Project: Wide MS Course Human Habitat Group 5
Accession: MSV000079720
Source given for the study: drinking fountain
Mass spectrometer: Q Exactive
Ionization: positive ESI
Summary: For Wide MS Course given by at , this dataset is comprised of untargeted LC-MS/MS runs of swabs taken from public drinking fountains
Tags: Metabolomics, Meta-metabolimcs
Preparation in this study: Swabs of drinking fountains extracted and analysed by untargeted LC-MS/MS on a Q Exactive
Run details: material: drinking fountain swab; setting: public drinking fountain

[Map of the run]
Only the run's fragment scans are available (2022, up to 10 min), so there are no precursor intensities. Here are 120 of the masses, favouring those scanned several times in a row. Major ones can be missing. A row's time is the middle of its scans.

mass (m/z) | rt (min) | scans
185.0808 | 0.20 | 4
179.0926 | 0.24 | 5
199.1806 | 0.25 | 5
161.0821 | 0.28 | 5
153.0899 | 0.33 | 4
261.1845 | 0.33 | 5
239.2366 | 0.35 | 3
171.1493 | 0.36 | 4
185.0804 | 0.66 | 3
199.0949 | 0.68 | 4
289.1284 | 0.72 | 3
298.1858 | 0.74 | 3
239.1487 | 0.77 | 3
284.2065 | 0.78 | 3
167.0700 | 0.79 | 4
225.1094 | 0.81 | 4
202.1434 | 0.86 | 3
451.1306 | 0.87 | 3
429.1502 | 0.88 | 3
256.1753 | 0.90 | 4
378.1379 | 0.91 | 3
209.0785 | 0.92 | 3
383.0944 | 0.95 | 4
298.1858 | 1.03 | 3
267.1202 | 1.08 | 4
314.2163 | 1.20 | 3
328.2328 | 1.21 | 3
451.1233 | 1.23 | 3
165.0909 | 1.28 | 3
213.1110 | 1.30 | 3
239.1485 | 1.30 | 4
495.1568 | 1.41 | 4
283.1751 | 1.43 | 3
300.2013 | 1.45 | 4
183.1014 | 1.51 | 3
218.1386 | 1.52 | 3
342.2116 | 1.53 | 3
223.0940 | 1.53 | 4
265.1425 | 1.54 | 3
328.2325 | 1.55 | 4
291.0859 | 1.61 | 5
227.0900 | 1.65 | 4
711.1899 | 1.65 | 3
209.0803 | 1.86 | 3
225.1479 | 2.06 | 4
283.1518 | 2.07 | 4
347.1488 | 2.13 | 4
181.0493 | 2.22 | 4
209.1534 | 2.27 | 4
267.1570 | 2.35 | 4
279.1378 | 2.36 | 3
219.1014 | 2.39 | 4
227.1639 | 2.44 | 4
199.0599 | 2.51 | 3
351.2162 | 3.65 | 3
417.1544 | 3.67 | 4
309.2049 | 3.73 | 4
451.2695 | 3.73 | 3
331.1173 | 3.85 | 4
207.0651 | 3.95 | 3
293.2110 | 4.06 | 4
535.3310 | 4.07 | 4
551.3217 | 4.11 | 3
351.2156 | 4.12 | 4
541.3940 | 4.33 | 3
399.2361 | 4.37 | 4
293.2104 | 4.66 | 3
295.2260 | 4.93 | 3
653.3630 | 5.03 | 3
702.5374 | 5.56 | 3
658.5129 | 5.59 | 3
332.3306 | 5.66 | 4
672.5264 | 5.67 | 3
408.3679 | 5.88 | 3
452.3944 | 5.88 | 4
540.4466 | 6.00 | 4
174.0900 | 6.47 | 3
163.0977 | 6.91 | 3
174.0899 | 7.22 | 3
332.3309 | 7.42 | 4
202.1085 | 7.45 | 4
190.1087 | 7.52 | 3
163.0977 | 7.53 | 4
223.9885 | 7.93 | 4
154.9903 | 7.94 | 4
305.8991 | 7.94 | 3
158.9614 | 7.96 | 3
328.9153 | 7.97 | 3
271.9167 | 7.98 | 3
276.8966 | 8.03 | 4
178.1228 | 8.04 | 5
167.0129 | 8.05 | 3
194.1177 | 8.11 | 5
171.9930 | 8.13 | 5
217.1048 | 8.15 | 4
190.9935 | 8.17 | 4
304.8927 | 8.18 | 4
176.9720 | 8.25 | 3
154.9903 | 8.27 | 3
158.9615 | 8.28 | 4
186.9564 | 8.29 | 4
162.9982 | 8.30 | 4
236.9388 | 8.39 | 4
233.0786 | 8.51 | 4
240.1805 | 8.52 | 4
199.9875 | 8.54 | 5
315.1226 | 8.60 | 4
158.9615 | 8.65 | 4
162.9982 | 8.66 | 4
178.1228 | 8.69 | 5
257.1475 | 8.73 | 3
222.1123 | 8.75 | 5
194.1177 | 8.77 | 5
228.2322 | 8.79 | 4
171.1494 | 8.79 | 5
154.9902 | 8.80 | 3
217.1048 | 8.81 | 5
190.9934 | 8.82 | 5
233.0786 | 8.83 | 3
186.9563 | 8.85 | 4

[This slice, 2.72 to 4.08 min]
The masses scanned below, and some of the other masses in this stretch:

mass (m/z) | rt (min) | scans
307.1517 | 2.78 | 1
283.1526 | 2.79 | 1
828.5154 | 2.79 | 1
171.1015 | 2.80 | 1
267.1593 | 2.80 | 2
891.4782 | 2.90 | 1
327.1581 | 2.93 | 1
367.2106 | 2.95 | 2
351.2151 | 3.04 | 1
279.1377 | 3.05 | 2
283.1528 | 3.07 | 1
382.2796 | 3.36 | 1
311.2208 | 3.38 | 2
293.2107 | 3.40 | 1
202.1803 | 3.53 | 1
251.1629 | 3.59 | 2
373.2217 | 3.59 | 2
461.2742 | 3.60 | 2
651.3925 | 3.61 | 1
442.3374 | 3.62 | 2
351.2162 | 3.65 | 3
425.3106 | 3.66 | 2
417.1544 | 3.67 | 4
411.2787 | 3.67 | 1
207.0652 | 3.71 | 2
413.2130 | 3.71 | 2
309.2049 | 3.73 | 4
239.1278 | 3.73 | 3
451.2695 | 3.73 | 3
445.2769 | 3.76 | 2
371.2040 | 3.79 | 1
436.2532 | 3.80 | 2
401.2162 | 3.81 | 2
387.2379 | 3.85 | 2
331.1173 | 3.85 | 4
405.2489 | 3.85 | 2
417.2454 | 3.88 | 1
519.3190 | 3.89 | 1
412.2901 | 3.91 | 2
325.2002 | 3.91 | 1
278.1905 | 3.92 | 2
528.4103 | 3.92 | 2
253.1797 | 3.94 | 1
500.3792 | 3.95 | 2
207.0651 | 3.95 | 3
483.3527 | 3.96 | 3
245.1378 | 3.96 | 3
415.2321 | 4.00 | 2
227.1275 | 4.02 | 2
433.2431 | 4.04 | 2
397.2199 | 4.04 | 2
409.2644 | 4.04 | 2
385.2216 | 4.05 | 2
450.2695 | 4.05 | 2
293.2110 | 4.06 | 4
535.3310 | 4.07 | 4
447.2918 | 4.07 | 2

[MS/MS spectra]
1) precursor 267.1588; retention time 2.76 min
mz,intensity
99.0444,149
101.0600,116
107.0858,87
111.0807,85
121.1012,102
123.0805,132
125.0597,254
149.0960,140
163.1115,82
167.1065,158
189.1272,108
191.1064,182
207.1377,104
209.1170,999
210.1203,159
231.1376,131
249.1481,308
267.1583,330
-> Composition C15H23O4+; not identified further. (p = 1.00).
Annotated peaks: 99.0444 C5H7O2+; 101.0600 C5H9O2+; 107.0858 C8H11+; 111.0807 C7H11O+; 121.1012 C9H13+; 123.0805 C8H11O+; 125.0597 C7H9O2+; 149.0960 C10H13O+; 163.1115 C11H15O+; 167.1065 C10H15O2+; 189.1272 C13H17O+ loss of C2H6O3; 191.1064 C12H15O2+ loss of C3H8O2; 207.1377 C13H19O2+ loss of C2H4O2; 209.1170 C12H17O3+ loss of C3H6O; 231.1376 C15H19O2+ loss of 2 H2O; 249.1481 C15H21O3+ loss of H2O; 267.1583 C15H23O4+ precursor

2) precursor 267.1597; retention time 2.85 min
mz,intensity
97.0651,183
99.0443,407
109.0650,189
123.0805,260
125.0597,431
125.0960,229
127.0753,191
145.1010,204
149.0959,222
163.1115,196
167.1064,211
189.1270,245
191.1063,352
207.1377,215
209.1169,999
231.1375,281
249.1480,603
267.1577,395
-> Composition C15H23O4+; not identified further. (p = 1.00).
Annotated peaks: 97.0651 C6H9O+; 99.0443 C5H7O2+; 109.0650 C7H9O+; 123.0805 C8H11O+; 125.0597 C7H9O2+; 125.0960 C8H13O+; 127.0753 C7H11O2+; 145.1010 C11H13+; 149.0959 C10H13O+; 163.1115 C11H15O+; 167.1064 C10H15O2+; 189.1270 C13H17O+ loss of C2H6O3; 191.1063 C12H15O2+ loss of C3H8O2; 207.1377 C13H19O2+ loss of C2H4O2; 209.1169 C12H17O3+ loss of C3H6O; 231.1375 C15H19O2+ loss of 2 H2O; 249.1480 C15H21O3+ loss of H2O; 267.1577 C15H23O4+ precursor
Ranked candidates: CC1=COC2OC3(C)CCC4C(C)CCC1C24OO3 as [M+H]+ 18%; Dihydroartemisinin, CC1CCC2C(C)C(O)OC3OC4(C)CCC1C32OO4 as [M+H-H2O]+ 3%; none of these 79%

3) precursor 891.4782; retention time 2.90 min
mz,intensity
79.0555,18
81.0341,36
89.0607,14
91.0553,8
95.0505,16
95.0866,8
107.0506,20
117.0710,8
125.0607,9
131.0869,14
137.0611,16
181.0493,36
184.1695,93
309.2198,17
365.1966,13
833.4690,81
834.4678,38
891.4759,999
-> By mass alone: 81.0341 C5H5O+.

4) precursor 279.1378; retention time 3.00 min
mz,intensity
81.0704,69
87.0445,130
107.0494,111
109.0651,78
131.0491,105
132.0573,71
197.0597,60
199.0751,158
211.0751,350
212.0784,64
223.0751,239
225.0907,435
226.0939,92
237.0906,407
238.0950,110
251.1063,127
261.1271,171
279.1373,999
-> Composition C19H19O2+; not identified further. (p = 1.00).
Annotated peaks: 81.0704 C6H9+; 87.0445 C4H7O2+; 107.0494 C7H7O+; 109.0651 C7H9O+; 131.0491 C9H7O+; 132.0573 C9H8O+•; 197.0597 C13H9O2+ loss of C6H10; 199.0751 C13H11O2+ loss of C6H8; 211.0751 C14H11O2+ loss of C5H8; 223.0751 C15H11O2+ loss of C4H8; 225.0907 C15H13O2+ loss of C4H6; 237.0906 C16H13O2+ loss of C3H6; 251.1063 C17H15O2+ loss of C2H4; 261.1271 C19H17O+ loss of H2O; 279.1373 C19H19O2+ precursor

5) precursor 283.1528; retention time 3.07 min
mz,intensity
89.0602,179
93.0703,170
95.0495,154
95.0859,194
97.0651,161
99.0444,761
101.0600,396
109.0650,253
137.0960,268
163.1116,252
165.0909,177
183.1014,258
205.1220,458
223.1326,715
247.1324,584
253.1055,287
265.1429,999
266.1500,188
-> Composition C15H23O5+; not identified further. (p = 1.00).
Annotated peaks: 89.0602 C4H9O2+; 93.0703 C7H9+; 95.0495 C6H7O+; 95.0859 C7H11+; 97.0651 C6H9O+; 99.0444 C5H7O2+; 101.0600 C5H9O2+; 109.0650 C7H9O+; 137.0960 C9H13O+; 163.1116 C11H15O+; 165.0909 C10H13O2+; 183.1014 C10H15O3+; 205.1220 C13H17O2+ loss of C2H6O3; 223.1326 C13H19O3+ loss of C2H4O2; 247.1324 C15H19O3+ loss of 2 H2O; 265.1429 C15H21O4+ loss of H2O; 266.1500 C15H22O4+•

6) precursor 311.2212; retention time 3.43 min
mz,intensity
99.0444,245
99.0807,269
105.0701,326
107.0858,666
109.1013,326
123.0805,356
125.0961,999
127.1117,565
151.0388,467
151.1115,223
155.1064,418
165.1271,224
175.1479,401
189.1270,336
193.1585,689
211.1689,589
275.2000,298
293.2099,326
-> Composition C18H31O4+; not identified further. (p = 1.00).
Annotated peaks: 99.0444 C5H7O2+; 99.0807 C6H11O+; 105.0701 C8H9+; 107.0858 C8H11+; 109.1013 C8H13+; 123.0805 C8H11O+; 125.0961 C8H13O+; 127.1117 C8H15O+; 151.0388 C8H7O3+; 151.1115 C10H15O+; 155.1064 C9H15O2+; 165.1271 C11H17O+; 175.1479 C13H19+; 193.1585 C13H21O+; 211.1689 C13H23O2+; 275.2000 C18H27O2+ loss of 2 H2O; 293.2099 C18H29O3+ loss of H2O

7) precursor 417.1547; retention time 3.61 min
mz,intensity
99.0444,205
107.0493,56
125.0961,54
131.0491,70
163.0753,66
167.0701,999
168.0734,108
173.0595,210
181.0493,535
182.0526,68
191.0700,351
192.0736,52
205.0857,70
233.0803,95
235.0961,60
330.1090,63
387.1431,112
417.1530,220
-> Composition C22H25O8+; not identified further. (p = 0.96).
Annotated peaks: 99.0444 C5H7O2+; 107.0493 C7H7O+; 125.0961 C8H13O+; 131.0491 C9H7O+; 163.0753 C10H11O2+; 167.0701 C9H11O3+; 173.0595 C11H9O2+; 181.0493 C9H9O4+; 191.0700 C11H11O3+; 205.0857 C12H13O3+; 233.0803 C13H13O4+; 235.0961 C13H15O4+; 387.1431 C21H23O7+ loss of CH2O; 417.1530 C22H25O8+ precursor

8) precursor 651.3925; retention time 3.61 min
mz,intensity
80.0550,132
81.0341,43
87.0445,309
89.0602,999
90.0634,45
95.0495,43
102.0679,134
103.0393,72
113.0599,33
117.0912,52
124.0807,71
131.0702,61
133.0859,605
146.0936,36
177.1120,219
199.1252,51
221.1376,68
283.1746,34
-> By mass alone: 131.0702 C6H11O3+, 117.0912 C6H13O2+, 103.0393 C4H7O3+, 89.0602 C4H9O2+, 87.0445 C4H7O2+. Possible markers: 89.0602 (polyethylene glycol unit).

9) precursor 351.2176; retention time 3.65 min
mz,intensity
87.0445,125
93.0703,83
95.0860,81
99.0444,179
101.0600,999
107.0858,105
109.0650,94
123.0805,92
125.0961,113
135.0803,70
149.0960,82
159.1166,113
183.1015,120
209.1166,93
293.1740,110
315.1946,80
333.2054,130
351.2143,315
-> Composition C20H31O5+; not identified further. (p = 1.00).
Annotated peaks: 87.0445 C4H7O2+; 93.0703 C7H9+; 95.0860 C7H11+; 99.0444 C5H7O2+; 101.0600 C5H9O2+; 107.0858 C8H11+; 109.0650 C7H9O+; 123.0805 C8H11O+; 125.0961 C8H13O+; 135.0803 C9H11O+; 149.0960 C10H13O+; 159.1166 C12H15+; 183.1015 C10H15O3+; 209.1166 C12H17O3+; 293.1740 C17H25O4+ loss of C3H6O; 315.1946 C20H27O3+ loss of 2 H2O; 333.2054 C20H29O4+ loss of H2O; 351.2143 C20H31O5+ precursor

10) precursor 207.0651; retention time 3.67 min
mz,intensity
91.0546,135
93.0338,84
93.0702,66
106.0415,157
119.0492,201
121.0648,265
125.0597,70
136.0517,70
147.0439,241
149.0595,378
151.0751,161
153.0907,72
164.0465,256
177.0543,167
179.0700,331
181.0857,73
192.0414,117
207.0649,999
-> Composition C11H11O4+; not identified further. (p = 1.00).
Annotated peaks: 91.0546 C7H7+; 93.0338 C6H5O+; 93.0702 C7H9+; 106.0415 C7H6O+•; 119.0492 C8H7O+ loss of C3H4O3; 121.0648 C8H9O+ loss of C3H2O3; 125.0597 C7H9O2+ loss of C4H2O2; 136.0517 C8H8O2+•; 147.0439 C9H7O2+ loss of C2H4O2; 149.0595 C9H9O2+ loss of C2H2O2; 151.0751 C9H11O2+ loss of C2O2; 164.0465 C9H8O3+•; 177.0543 C10H9O3+ loss of CH2O; 179.0700 C10H11O3+ loss of CO; 192.0414 C10H8O4+•; 207.0649 C11H11O4+ precursor

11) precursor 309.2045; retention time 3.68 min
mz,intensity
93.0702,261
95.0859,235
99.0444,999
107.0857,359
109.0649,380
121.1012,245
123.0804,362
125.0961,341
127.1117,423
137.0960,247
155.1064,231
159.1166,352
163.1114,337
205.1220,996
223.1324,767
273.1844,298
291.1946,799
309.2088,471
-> Composition C18H29O4+; not identified further. (p = 0.99).
Annotated peaks: 93.0702 C7H9+; 95.0859 C7H11+; 99.0444 C5H7O2+; 107.0857 C8H11+; 109.0649 C7H9O+; 121.1012 C9H13+; 123.0804 C8H11O+; 125.0961 C8H13O+; 127.1117 C8H15O+; 137.0960 C9H13O+; 155.1064 C9H15O2+; 159.1166 C12H15+; 163.1114 C11H15O+; 205.1220 C13H17O2+; 223.1324 C13H19O3+ loss of C5H10O; 273.1844 C18H25O2+ loss of 2 H2O; 291.1946 C18H27O3+ loss of H2O; 309.2088 C18H29O4+ precursor

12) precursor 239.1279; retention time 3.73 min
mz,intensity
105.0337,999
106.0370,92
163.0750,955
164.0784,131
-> Likely formula C13H18O4 ([M+H]+, ion C13H19O4+). (p = 0.97). Class: Benzene and substituted derivatives.
Annotated peaks: 105.0337 C7H5O+; 163.0750 C10H11O2+ loss of C3H8O2

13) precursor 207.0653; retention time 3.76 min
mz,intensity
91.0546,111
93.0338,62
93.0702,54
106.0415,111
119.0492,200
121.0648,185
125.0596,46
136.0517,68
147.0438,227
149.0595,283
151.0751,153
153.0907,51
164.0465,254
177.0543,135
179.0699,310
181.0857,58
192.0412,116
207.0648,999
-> Composition C11H11O4+; not identified further. (p = 1.00).
Annotated peaks: 91.0546 C7H7+; 93.0338 C6H5O+; 93.0702 C7H9+; 106.0415 C7H6O+•; 119.0492 C8H7O+ loss of C3H4O3; 121.0648 C8H9O+ loss of C3H2O3; 125.0596 C7H9O2+ loss of C4H2O2; 136.0517 C8H8O2+•; 147.0438 C9H7O2+ loss of C2H4O2; 149.0595 C9H9O2+ loss of C2H2O2; 151.0751 C9H11O2+ loss of C2O2; 164.0465 C9H8O3+•; 177.0543 C10H9O3+ loss of CH2O; 179.0699 C10H11O3+ loss of CO; 192.0412 C10H8O4+•; 207.0648 C11H11O4+ precursor
Ranked candidates: 4-(hydroxymethyl)-5,7-dimethoxy-3H-2-benzofuran-1-one, COc1cc(OC)c2c(c1CO)COC2=O as [M+H-H2O]+ 7%; 5,7-dimethoxy-1-benzofuran-2-carbaldehyde, COc1cc(OC)c2oc(C=O)cc2c1 as [M+H]+ 4%; none of these 89%

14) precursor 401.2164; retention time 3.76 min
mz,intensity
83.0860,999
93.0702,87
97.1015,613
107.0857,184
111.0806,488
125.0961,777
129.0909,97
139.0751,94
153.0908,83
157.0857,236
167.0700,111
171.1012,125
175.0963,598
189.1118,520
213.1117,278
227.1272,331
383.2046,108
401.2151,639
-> Tentative composition C20H33O8+. (p = 0.70).
Annotated peaks: 83.0860 C6H11+; 93.0702 C7H9+; 97.1015 C7H13+; 107.0857 C8H11+; 111.0806 C7H11O+; 125.0961 C8H13O+; 129.0909 C7H13O2+; 139.0751 C8H11O2+; 153.0908 C9H13O2+; 157.0857 C8H13O3+; 167.0700 C9H11O3+; 171.1012 C9H15O3+; 175.0963 C8H15O4+; 189.1118 C9H17O4+; 213.1117 C11H17O4+; 227.1272 C12H19O4+; 383.2046 C20H31O7+ loss of H2O; 401.2151 C20H33O8+ precursor

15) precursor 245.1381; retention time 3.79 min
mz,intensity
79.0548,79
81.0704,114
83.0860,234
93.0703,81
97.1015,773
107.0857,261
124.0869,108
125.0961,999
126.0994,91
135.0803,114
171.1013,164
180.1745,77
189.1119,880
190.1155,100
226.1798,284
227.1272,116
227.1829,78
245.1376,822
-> Tentative composition C12H21O5+. (p = 0.67).
Annotated peaks: 79.0548 C6H7+; 81.0704 C6H9+; 83.0860 C6H11+; 93.0703 C7H9+; 97.1015 C7H13+; 107.0857 C8H11+; 125.0961 C8H13O+; 135.0803 C9H11O+; 171.1013 C9H15O3+ loss of C3H6O2; 189.1119 C9H17O4+ loss of C3H4O; 227.1272 C12H19O4+ loss of H2O; 245.1376 C12H21O5+ precursor

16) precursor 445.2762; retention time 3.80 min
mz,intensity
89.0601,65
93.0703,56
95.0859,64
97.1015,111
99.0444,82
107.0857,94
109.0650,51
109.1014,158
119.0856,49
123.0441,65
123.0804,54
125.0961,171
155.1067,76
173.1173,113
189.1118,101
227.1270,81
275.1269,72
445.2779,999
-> By mass alone: 173.1173 C9H17O3+, 155.1067 C9H15O2+, 125.0961 C8H13O+, 123.0804 C8H11O+, 123.0441 C7H7O2+, 119.0856 C9H11+, 109.1014 C8H13+, 109.0650 C7H9O+, 107.0857 C8H11+, 99.0444 C5H7O2+, 97.1015 C7H13+, 95.0859 C7H11+, 93.0703 C7H9+, 89.0601 C4H9O2+. Possible markers: 89.0601 (polyethylene glycol unit).

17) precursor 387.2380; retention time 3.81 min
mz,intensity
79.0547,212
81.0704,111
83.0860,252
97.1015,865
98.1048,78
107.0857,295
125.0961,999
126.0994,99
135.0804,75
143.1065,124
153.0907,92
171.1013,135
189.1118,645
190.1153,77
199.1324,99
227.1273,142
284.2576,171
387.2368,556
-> Composition C20H35O7+; not identified further. (p = 1.00).
Annotated peaks: 79.0547 C6H7+; 81.0704 C6H9+; 83.0860 C6H11+; 97.1015 C7H13+; 107.0857 C8H11+; 125.0961 C8H13O+; 135.0804 C9H11O+; 143.1065 C8H15O2+; 153.0907 C9H13O2+; 171.1013 C9H15O3+; 189.1118 C9H17O4+; 199.1324 C11H19O3+; 227.1273 C12H19O4+; 387.2368 C20H35O7+ precursor

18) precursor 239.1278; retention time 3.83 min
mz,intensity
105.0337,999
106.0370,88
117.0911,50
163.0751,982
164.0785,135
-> Likely formula C13H18O4 ([M+H]+, ion C13H19O4+). (p = 0.97). Class: Benzene and substituted derivatives.
Annotated peaks: 105.0337 C7H5O+; 117.0911 C6H13O2+; 163.0751 C10H11O2+ loss of C3H8O2

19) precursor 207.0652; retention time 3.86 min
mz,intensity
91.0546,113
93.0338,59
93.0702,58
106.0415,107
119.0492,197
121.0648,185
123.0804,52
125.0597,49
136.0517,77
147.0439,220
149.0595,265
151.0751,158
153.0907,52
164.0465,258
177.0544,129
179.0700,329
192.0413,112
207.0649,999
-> Composition C11H11O4+; not identified further. (p = 1.00).
Annotated peaks: 91.0546 C7H7+; 93.0338 C6H5O+; 93.0702 C7H9+; 106.0415 C7H6O+•; 119.0492 C8H7O+ loss of C3H4O3; 121.0648 C8H9O+ loss of C3H2O3; 123.0804 C8H11O+ loss of C3O3; 125.0597 C7H9O2+ loss of C4H2O2; 136.0517 C8H8O2+•; 147.0439 C9H7O2+ loss of C2H4O2; 149.0595 C9H9O2+ loss of C2H2O2; 151.0751 C9H11O2+ loss of C2O2; 164.0465 C9H8O3+•; 177.0544 C10H9O3+ loss of CH2O; 179.0700 C10H11O3+ loss of CO; 192.0413 C10H8O4+•; 207.0649 C11H11O4+ precursor
Ranked candidates: 4-(hydroxymethyl)-5,7-dimethoxy-3H-2-benzofuran-1-one, COc1cc(OC)c2c(c1CO)COC2=O as [M+H-H2O]+ 7%; 5,7-dimethoxy-1-benzofuran-2-carbaldehyde, COc1cc(OC)c2oc(C=O)cc2c1 as [M+H]+ 4%; none of these 89%

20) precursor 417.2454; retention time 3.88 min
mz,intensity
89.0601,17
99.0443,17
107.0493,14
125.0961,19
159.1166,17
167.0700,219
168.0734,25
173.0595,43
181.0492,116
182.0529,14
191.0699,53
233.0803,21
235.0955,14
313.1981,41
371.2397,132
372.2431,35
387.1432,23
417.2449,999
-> Likely formula C19H38O8 ([M+Na]+, ion C19H38NaO8+). Another ion of the same compound would help confirm this. (p = 0.73).
Annotated peaks: 89.0601 C4H9O2+; 99.0443 C5H7O2+; 107.0493 C7H7O+; 125.0961 C8H13O+; 159.1166 C12H15+; 167.0700 C9H11O3+; 173.0595 C11H9O2+; 181.0492 C9H9O4+; 191.0699 C11H11O3+; 313.1981 C15H30NaO5+; 371.2397 C18H36NaO6+ loss of CH2O2; 417.2449 C19H38NaO8+ precursor

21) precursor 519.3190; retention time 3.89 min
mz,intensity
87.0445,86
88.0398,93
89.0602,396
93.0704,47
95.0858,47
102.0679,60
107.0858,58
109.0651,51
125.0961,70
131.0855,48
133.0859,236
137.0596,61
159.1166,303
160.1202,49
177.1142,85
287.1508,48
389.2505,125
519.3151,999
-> By mass alone: 159.1166 C12H15+, 131.0855 C10H11+, 125.0961 C8H13O+, 109.0651 C7H9O+, 107.0858 C8H11+, 95.0858 C7H11+, 93.0704 C7H9+, 89.0602 C4H9O2+, 88.0398 C3H6NO2+, 87.0445 C4H7O2+. Possible markers: 89.0602 (polyethylene glycol unit).

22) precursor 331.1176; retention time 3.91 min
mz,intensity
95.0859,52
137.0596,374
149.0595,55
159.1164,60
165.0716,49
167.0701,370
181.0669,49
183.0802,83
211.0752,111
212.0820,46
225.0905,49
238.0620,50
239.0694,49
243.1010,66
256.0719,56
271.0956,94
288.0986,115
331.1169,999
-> Likely formula C18H18O6 ([M+H]+, ion C18H19O6+). (p = 0.81).
Annotated peaks: 95.0859 C7H11+; 137.0596 C8H9O2+; 149.0595 C9H9O2+; 159.1164 C12H15+; 167.0701 C9H11O3+; 183.0802 C13H11O+; 211.0752 C14H11O2+; 225.0905 C15H13O2+; 238.0620 C15H10O3+•; 239.0694 C15H11O3+ loss of C3H8O3; 243.1010 C15H15O3+ loss of C3H4O3; 256.0719 C15H12O4+•; 271.0956 C16H15O4+ loss of C2H4O2; 288.0986 C16H16O5+•; 331.1169 C18H19O6+ precursor

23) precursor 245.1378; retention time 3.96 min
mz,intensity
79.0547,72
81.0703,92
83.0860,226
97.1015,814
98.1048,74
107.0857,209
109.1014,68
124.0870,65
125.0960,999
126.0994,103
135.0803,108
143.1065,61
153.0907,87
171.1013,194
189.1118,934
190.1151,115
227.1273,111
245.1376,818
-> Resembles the [M+H]+ spectrum of Diethyl 2-methyl-3-oxosuccinate (CCOC(=O)C(=O)C(C)C(=O)OCC, m/z 203.0914); the precursor differs by +C3H6. (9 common, 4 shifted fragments) Formula C12H20O5, [M+H]+. Treat the relationship as a lead only.
Annotated peaks: 79.0547 C6H7+; 81.0703 C6H9+; 83.0860 C6H11+; 97.1015 C7H13+; 107.0857 C8H11+; 109.1014 C8H13+; 125.0960 C8H13O+; 135.0803 C9H11O+; 153.0907 C9H13O2+ loss of C3H8O3; 171.1013 C9H15O3+ loss of C3H6O2; 189.1118 C9H17O4+ loss of C3H4O; 245.1376 C12H21O5+ precursor

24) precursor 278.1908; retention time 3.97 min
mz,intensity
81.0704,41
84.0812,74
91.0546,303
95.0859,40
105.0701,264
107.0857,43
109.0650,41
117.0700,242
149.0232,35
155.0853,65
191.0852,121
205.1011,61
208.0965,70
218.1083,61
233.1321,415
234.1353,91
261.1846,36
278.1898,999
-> Composition C20H24N+; not identified further. (p = 1.00). Class: Dibenzocycloheptenes.
Annotated peaks: 81.0704 C6H9+; 84.0812 C5H10N+; 91.0546 C7H7+; 95.0859 C7H11+; 105.0701 C8H9+; 107.0857 C8H11+; 117.0700 C9H9+; 155.0853 C12H11+; 191.0852 C15H11+ loss of C5H13N; 205.1011 C16H13+ loss of C4H11N; 218.1083 C17H14+•; 233.1321 C18H17+ loss of C2H7N; 278.1898 C20H24N+ precursor

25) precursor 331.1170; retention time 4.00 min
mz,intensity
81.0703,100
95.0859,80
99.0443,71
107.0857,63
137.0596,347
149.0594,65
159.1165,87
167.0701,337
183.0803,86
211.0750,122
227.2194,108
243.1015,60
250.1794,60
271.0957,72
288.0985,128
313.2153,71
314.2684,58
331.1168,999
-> Likely formula C18H18O6 ([M+H]+, ion C18H19O6+). (p = 0.79).
Annotated peaks: 81.0703 C6H9+; 95.0859 C7H11+; 99.0443 C5H7O2+; 107.0857 C8H11+; 137.0596 C8H9O2+; 149.0594 C9H9O2+; 159.1165 C12H15+; 167.0701 C9H11O3+; 183.0803 C13H11O+; 211.0750 C14H11O2+; 243.1015 C15H15O3+ loss of C3H4O3; 271.0957 C16H15O4+ loss of C2H4O2; 288.0985 C16H16O5+•; 331.1168 C18H19O6+ precursor

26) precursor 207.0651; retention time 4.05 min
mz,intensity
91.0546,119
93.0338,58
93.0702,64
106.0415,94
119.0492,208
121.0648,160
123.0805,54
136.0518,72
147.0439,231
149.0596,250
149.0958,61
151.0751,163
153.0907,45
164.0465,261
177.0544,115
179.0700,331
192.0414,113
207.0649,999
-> Composition C11H11O4+; not identified further. (p = 1.00).
Annotated peaks: 91.0546 C7H7+; 93.0338 C6H5O+; 93.0702 C7H9+; 106.0415 C7H6O+•; 119.0492 C8H7O+ loss of C3H4O3; 121.0648 C8H9O+ loss of C3H2O3; 123.0805 C8H11O+ loss of C3O3; 136.0518 C8H8O2+•; 147.0439 C9H7O2+ loss of C2H4O2; 149.0596 C9H9O2+ loss of C2H2O2; 151.0751 C9H11O2+ loss of C2O2; 164.0465 C9H8O3+•; 177.0544 C10H9O3+ loss of CH2O; 179.0700 C10H11O3+ loss of CO; 192.0414 C10H8O4+•; 207.0649 C11H11O4+ precursor
Ranked candidates: 4-(hydroxymethyl)-5,7-dimethoxy-3H-2-benzofuran-1-one, COc1cc(OC)c2c(c1CO)COC2=O as [M+H-H2O]+ 7%; 5,7-dimethoxy-1-benzofuran-2-carbaldehyde, COc1cc(OC)c2oc(C=O)cc2c1 as [M+H]+ 4%; none of these 89%

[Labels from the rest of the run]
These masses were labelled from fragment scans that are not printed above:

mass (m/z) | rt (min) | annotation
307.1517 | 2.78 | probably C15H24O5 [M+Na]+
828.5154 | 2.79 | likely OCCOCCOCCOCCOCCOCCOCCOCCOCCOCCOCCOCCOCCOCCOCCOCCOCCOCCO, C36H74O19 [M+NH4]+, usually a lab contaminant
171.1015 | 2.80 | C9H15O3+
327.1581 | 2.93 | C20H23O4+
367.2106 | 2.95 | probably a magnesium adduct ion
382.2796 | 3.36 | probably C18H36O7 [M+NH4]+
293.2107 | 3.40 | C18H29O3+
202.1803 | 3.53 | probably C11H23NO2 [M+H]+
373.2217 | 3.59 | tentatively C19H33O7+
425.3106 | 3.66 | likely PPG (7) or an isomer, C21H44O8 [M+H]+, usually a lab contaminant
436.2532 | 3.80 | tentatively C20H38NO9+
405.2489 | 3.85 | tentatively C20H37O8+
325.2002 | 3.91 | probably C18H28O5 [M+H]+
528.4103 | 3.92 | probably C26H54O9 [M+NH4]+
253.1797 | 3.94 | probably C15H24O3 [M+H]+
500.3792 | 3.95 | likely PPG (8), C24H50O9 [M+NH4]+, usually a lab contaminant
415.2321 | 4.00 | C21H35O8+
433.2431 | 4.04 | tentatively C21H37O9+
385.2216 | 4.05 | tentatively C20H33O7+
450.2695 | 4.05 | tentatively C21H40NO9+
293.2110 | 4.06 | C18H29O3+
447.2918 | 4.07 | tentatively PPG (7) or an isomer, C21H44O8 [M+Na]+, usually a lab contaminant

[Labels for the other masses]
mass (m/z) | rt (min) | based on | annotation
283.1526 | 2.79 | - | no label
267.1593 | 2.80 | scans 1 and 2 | C15H23O4+
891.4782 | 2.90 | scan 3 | no label
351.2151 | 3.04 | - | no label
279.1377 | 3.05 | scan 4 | C19H19O2+
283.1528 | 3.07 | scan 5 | C15H23O5+
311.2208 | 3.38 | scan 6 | C18H31O4+
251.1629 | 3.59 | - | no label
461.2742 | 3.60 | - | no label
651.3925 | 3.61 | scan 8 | no label
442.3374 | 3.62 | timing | probably [M+NH4]+ of the molecule that gives 425.3106 (likely PPG (7) or an isomer), usually a lab contaminant
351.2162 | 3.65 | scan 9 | C20H31O5+
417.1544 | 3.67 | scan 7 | C22H25O8+
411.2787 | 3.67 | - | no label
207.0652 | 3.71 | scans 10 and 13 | C11H11O4+
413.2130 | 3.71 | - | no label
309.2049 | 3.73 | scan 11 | C18H29O4+
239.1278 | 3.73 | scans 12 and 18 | probably C13H18O4 [M+H]+
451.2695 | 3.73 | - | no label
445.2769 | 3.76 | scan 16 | no label
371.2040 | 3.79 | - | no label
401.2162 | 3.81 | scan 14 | tentatively C20H33O8+
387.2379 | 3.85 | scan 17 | C20H35O7+
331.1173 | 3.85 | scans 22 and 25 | probably C18H18O6 [M+H]+
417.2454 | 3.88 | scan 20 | probably C19H38O8 [M+Na]+
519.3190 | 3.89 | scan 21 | no label
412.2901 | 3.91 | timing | probably [M+NH4]+ of the molecule that gives 417.2454 (C19H38O8)
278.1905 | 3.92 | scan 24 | C20H24N+
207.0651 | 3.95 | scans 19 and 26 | C11H11O4+
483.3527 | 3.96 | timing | probably [M+H]+ of the molecule that gives 500.3792 (likely PPG (8)), usually a lab contaminant
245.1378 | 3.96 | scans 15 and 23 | probably C12H20O5 [M+H]+
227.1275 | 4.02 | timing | probably [M+H-H2O]+ of the molecule that gives 245.1378 (C12H20O5)
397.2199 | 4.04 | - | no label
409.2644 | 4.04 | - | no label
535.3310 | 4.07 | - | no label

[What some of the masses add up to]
- At 3.66 min, 2 masses probably come from one molecule, likely PPG (7) or an isomer (C21H44O8), usually a lab contaminant: 425.3106 [M+H]+ and 442.3374 [M+NH4]+.
- At 3.88 min, 2 masses probably come from one molecule, C19H38O8: 417.2454 [M+Na]+ and 412.2901 [M+NH4]+.
- At 3.95 min, 2 masses probably come from one molecule, likely PPG (8) (C24H50O9), usually a lab contaminant: 500.3792 [M+NH4]+ and 483.3527 [M+H]+.
- At 3.96 min, 2 masses probably come from one molecule, C12H20O5: 245.1378 [M+H]+ and 227.1275 [M+H-H2O]+.